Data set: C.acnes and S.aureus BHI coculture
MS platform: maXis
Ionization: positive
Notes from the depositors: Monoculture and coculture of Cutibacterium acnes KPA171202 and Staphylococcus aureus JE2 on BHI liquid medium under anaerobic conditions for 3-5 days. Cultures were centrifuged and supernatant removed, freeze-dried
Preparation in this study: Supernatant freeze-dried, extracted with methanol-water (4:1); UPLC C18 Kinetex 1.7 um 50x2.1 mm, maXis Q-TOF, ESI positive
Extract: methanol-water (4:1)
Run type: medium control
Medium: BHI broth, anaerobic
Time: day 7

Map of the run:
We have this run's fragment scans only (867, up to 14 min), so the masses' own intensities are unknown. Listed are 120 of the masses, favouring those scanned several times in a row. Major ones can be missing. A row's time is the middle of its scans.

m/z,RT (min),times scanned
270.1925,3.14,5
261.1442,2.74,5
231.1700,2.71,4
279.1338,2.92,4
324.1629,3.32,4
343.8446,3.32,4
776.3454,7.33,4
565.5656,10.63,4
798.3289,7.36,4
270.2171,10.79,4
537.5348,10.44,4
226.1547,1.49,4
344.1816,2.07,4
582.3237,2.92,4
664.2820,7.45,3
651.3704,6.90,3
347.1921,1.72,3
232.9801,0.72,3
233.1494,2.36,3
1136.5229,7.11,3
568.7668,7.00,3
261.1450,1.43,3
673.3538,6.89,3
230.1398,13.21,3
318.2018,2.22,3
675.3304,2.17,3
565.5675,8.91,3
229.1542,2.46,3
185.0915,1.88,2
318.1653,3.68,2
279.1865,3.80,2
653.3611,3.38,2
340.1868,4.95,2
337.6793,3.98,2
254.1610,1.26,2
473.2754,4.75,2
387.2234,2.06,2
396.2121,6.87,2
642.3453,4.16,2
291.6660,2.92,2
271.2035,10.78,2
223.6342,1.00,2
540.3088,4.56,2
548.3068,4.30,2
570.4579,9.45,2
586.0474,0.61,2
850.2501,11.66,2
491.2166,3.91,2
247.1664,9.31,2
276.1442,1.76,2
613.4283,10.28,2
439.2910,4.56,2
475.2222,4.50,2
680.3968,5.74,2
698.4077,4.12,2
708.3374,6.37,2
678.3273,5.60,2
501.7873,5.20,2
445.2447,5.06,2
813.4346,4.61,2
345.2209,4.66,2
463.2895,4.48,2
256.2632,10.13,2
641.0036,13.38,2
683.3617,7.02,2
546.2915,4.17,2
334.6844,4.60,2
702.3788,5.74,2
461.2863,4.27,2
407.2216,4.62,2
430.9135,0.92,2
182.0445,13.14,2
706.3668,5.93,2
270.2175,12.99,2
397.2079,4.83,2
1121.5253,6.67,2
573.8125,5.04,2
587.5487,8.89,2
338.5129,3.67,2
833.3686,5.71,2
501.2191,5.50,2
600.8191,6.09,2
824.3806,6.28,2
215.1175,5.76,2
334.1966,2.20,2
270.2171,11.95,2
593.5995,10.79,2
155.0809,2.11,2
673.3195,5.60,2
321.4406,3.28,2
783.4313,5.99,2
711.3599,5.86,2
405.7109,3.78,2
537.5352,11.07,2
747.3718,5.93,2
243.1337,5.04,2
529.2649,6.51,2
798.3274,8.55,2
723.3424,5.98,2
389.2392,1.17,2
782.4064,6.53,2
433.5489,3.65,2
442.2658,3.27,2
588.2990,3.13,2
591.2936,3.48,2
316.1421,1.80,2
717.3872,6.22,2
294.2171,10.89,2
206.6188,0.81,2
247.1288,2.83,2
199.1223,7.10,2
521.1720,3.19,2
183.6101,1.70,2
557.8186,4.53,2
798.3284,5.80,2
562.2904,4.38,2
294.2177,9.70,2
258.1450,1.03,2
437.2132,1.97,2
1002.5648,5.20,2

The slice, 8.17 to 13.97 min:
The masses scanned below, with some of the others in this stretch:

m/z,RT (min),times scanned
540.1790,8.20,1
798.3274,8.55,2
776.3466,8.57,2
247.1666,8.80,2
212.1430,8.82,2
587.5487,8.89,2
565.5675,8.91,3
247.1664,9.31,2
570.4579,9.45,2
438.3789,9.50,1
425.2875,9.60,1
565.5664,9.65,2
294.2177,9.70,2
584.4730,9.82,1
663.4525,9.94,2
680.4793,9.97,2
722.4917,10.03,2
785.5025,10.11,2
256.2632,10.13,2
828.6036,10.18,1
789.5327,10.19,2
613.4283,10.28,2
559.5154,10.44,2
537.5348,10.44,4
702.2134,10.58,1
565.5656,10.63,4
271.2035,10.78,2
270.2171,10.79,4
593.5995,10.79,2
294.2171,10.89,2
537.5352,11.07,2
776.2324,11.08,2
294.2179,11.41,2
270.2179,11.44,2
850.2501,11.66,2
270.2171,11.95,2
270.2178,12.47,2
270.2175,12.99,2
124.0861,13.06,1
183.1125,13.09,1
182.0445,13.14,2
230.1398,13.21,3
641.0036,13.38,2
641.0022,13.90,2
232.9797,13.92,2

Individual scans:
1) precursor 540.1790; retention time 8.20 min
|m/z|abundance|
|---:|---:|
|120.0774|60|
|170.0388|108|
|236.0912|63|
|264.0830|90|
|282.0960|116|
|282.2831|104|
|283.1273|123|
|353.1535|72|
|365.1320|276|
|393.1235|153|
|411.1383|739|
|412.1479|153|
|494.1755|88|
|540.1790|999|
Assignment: Ion formula probably C21H31N3NaO12+. This ion alone may not settle the call.
Peak formulas, by exact mass:
- 120.0774 C6H11NNa+
- 236.0912 C12H14NO4+
- 264.0830 C11H15NNaO5+
- 282.0960 C13H16NO6+
- 283.1273 C13H19N2O5+
- 353.1535 C13H25N2O9+
- 365.1320 C17H21N2O7+
- 393.1235 C16H22N2NaO8+
- 411.1383 C18H23N2O9+
- 540.1790 C21H31N3NaO12+ precursor

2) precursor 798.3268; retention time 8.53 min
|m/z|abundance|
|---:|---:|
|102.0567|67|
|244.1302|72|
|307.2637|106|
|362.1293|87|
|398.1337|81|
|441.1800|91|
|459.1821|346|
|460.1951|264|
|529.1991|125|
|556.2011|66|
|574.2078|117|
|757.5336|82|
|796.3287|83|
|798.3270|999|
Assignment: Ion C35H49N7NaO13+, likely [M+Na]+ of C35H49N7O13; structure open. This ion alone may not settle the call.

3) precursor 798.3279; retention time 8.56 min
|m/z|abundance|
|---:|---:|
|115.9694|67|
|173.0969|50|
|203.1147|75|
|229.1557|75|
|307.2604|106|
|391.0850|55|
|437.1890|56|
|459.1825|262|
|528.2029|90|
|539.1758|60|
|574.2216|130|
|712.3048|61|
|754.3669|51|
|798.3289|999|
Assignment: Ion C35H49N7NaO13+, likely [M+Na]+ of C35H49N7O13; structure open. Likely class: Polypeptides. This ion alone may not settle the call.
Peak formulas, by exact mass:
- 203.1147 C10H16N2NaO+
- 229.1557 C14H22NaO+
- 798.3289 C35H49N7NaO13+ precursor

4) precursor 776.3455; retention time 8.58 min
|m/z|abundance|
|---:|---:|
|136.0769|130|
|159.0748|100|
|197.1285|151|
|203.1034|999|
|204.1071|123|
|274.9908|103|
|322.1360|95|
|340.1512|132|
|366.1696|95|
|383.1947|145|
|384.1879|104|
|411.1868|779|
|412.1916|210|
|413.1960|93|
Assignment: Comes out with scan 2, and the two masses fit one molecule, C35H49N7O13, as [M+Na]+ there and [M+H]+ here. That would make the ion C35H50N7O13+.
Peak formulas, by exact mass:
- 159.0748 C6H11N2O3+
- 197.1285 C10H17N2O2+
- 203.1034 C9H11N6+
- 274.9908 C8H5NO10+•

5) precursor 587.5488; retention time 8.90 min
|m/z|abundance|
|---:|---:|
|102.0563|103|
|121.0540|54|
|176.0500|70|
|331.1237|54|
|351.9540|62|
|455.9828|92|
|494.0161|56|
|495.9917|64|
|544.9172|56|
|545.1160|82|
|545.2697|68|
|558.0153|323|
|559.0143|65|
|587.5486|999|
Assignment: Composition C36H72N2NaO2+; not identified further. This ion alone may not settle the call.

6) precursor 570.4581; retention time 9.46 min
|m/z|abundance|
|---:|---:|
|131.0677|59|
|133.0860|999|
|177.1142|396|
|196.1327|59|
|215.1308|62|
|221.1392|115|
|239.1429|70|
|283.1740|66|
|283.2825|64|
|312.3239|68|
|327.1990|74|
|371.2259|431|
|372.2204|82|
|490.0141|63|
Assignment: Composition C29H64NO9+; not identified further.
Peak formulas, by exact mass:
- 133.0860 C6H13O3+
- 177.1142 C11H15NO+•
- 196.1327 C11H18NO2+
- 221.1392 C13H19NO2+•
- 239.1429 C17H19O+
- 283.1740 C12H27O7+
- 312.3239 C20H42NO+
- 327.1990 C14H31O8+
- 371.2259 C16H35O9+
- 372.2204 C15H34NO9+

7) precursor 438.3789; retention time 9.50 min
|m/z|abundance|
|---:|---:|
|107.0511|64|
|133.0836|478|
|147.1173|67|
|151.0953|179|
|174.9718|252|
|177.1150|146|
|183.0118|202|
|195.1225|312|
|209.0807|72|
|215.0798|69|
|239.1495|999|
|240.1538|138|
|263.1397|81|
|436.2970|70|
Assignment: Composition C23H52NO6+; not identified further. A better scan would help confirm this.

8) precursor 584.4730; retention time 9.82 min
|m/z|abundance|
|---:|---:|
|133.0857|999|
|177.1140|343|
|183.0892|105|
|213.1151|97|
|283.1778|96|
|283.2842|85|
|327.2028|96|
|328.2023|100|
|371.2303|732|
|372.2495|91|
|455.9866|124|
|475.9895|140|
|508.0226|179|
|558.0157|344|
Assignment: Ion formula probably C30H66NO9+.

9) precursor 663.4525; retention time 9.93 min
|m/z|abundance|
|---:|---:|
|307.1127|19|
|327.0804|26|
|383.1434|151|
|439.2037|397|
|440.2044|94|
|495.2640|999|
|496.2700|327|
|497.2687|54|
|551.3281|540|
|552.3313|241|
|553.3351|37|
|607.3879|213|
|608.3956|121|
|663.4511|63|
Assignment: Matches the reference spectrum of Tris(2,4-di-tert-butylphenyl)phosphate. Formula C42H63O4P, ion [M+H]+, structure CC(C)(C)c1ccc(OP(=O)(Oc2ccc(C(C)(C)C)cc2C(C)(C)C)Oc2ccc(C(C)(C)C)cc2C(C)(C)C)c(C(C)(C)C)c1. No standard was run, so an isomer is possible.
Peak formulas, by exact mass:
- 495.2640 C30H40O4P+
- 551.3281 C34H48O4P+
- 607.3879 C38H56O4P+ (C4H8 lost)
- 608.3956 C38H57O4P+•
- 663.4511 C42H64O4P+ precursor

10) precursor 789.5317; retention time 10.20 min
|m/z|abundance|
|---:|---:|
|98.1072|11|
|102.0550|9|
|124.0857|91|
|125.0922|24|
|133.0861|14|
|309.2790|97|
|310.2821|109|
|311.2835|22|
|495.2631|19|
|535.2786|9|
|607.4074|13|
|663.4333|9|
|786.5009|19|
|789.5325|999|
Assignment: Low-mass fragments fit 124.0857 C6H10N3+, 102.0550 C4H8NO2+.

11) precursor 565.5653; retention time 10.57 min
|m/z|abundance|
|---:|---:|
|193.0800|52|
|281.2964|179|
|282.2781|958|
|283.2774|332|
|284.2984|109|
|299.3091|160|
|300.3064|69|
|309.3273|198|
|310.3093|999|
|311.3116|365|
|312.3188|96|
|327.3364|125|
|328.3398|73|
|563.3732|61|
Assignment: [M+H]+ of C36H72N2O2; probably N-[2-(hexadecanoylamino)ethyl]octadecanamide, CCCCCCCCCCCCCCCCCC(=O)NCCNC(=O)CCCCCCCCCCCCCCC or a near isomer. A better scan would help confirm this.
Peak formulas, by exact mass:
- 282.2781 C18H36NO+
- 310.3093 C20H40NO+
- 327.3364 C20H43N2O+

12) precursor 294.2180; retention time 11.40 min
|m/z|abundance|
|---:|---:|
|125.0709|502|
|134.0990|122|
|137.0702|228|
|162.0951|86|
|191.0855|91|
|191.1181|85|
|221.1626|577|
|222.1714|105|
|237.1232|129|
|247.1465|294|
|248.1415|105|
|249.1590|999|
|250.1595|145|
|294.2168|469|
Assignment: Neutral losses: C2H7N to 249.1590. Low-mass fragments fit 137.0702 C7H9N2O+, 125.0709 C6H9N2O+.

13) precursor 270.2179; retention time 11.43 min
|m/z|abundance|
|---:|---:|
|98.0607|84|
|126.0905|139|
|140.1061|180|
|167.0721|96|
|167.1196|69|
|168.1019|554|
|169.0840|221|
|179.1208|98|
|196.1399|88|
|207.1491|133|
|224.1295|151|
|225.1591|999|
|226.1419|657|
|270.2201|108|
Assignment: Ion formula probably C14H28N3O2+.
Peak formulas, by exact mass:
- 126.0905 C7H12NO+
- 140.1061 C8H14NO+
- 168.1019 C9H14NO2+
- 207.1491 C12H19N2O+
- 225.1591 C12H21N2O2+ (C2H7N lost)

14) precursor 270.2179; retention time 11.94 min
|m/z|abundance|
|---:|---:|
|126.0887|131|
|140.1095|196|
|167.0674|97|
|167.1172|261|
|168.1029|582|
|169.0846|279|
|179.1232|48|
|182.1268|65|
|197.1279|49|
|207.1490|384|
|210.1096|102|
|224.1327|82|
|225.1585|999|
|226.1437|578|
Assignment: Ion formula probably C14H28N3O2+. A better scan would help confirm this.

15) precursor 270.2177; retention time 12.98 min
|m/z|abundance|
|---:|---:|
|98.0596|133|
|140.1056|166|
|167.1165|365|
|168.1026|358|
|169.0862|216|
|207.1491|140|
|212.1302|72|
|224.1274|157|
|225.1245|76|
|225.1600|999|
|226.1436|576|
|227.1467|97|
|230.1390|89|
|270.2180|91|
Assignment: Ion formula probably C14H28N3O2+. A better scan would help confirm this.

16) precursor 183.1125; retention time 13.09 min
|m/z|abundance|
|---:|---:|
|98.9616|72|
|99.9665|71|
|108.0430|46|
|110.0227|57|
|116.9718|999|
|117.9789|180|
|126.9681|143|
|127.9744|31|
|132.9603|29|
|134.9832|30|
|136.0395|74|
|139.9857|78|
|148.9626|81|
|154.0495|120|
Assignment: Low-mass fragments fit 110.0227 C5H4NO2+.

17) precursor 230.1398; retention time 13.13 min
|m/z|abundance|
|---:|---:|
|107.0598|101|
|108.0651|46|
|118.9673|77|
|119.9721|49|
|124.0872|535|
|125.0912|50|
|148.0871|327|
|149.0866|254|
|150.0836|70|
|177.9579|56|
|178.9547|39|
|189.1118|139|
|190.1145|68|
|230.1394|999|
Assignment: Ion formula probably C12H16N5+. A better scan would help confirm this.
Peak formulas, by exact mass:
- 107.0598 C6H7N2+
- 124.0872 C6H10N3+
- 148.0871 C8H10N3+ (C4H6N2 lost)
- 189.1118 C10H13N4+ (C2H3N lost)

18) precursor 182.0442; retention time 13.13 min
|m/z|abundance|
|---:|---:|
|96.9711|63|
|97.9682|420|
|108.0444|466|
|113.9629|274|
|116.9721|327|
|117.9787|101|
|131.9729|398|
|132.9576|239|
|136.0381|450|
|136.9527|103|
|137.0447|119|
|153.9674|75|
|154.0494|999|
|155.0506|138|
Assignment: Ion C8H8NO4+, likely [M+H]+ of C8H7NO4; structure open. Some main peaks are unassigned, so the spectrum may be mixed.

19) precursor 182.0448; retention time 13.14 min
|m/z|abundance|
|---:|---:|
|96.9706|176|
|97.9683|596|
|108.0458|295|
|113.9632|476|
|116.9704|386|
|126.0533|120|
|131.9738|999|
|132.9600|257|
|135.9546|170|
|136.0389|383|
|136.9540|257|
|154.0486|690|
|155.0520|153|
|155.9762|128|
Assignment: Composition C8H8NO4+; not identified further. A better scan would help confirm this. Some main peaks are unassigned, so the spectrum may be mixed.

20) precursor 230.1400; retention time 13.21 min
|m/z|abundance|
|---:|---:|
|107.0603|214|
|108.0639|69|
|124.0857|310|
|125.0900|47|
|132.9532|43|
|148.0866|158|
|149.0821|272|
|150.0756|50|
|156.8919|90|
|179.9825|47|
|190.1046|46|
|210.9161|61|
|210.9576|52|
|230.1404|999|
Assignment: Composition C12H16N5+; not identified further. A better scan would help confirm this.
Peak formulas, by exact mass:
- 107.0603 C6H7N2+
- 124.0857 C6H10N3+
- 148.0866 C8H10N3+ (C4H6N2 lost)
- 149.0821 C7H9N4+ (C5H7N lost)
- 230.1404 C12H16N5+ precursor

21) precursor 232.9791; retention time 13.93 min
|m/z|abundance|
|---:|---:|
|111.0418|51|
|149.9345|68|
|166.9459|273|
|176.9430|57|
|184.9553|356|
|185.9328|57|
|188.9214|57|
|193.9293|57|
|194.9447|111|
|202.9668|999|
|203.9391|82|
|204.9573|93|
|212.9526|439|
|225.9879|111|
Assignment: Reads as inorganic or metal-containing ion.

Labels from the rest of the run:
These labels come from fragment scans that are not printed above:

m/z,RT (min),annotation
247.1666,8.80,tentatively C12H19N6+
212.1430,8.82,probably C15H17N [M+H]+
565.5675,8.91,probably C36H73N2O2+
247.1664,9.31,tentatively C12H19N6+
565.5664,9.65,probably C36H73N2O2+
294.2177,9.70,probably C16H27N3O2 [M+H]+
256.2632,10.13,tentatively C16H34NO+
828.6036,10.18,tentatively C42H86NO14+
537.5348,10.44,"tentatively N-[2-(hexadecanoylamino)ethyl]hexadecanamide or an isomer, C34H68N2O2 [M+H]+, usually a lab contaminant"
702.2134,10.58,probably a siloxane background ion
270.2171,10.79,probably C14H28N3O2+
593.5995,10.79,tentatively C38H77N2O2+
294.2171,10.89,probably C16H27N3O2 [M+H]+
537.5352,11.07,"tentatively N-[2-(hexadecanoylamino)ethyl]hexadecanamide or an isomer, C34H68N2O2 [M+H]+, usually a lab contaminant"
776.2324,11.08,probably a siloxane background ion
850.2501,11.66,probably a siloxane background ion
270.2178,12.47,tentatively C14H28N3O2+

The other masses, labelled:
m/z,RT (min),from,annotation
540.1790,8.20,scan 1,tentatively C21H31N3NaO12+
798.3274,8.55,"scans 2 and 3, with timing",probably [M+Na]+ of the molecule that gives 776.3466 (C35H49N7O13)
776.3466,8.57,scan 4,probably C35H49N7O13 [M+H]+
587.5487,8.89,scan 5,probably C36H72N2NaO2+
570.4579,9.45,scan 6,"C29H64NO9+, in a PEG-type series, so probably a contaminant"
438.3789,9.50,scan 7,"probably C23H52NO6+, in a PEG-type series, so probably a contaminant"
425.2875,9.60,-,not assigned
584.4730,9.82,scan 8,tentatively C30H66NO9+
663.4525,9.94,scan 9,"putatively Tris(2,4-di-tert-butylphenyl)phosphate, C42H63O4P [M+H]+, usually a lab contaminant"
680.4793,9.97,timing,"probably [M+NH4]+ of the molecule that gives 663.4525 (putatively Tris(2,4-di-tert-butylphenyl)phosphate), usually a lab contaminant"
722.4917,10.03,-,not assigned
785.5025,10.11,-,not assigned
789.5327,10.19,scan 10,not assigned
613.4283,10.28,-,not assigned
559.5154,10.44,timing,"probably [M+Na]+ of the molecule that gives 537.5348 (tentatively N-[2-(hexadecanoylamino)ethyl]hexadecanamide or an isomer), usually a lab contaminant"
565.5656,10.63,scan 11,"likely N-[2-(hexadecanoylamino)ethyl]octadecanamide or an isomer, C36H72N2O2 [M+H]+, usually a lab contaminant"
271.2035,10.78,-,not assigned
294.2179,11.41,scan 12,not assigned
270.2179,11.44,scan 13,tentatively C14H28N3O2+
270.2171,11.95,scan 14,tentatively C14H28N3O2+
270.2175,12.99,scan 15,tentatively C14H28N3O2+
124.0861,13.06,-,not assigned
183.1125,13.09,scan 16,not assigned
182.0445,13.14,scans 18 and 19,probably C8H7NO4 [M+H]+ (the spectrum may be mixed)
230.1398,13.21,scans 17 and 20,tentatively C12H16N5+
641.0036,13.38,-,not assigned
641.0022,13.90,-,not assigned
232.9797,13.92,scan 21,probably an inorganic or metal-containing ion

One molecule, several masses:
- At 8.57 min, 2 masses probably come from one molecule, C35H49N7O13: 776.3466 [M+H]+ and 798.3274 [M+Na]+.
- At 9.94 min, 2 masses probably come from one molecule, putatively Tris(2,4-di-tert-butylphenyl)phosphate (C42H63O4P), usually a lab contaminant: 663.4525 [M+H]+ and 680.4793 [M+NH4]+.
- At 10.44 min, 2 masses probably come from one molecule, tentatively N-[2-(hexadecanoylamino)ethyl]hexadecanamide or an isomer (C34H68N2O2), usually a lab contaminant: 537.5348 [M+H]+ and 559.5154 [M+Na]+.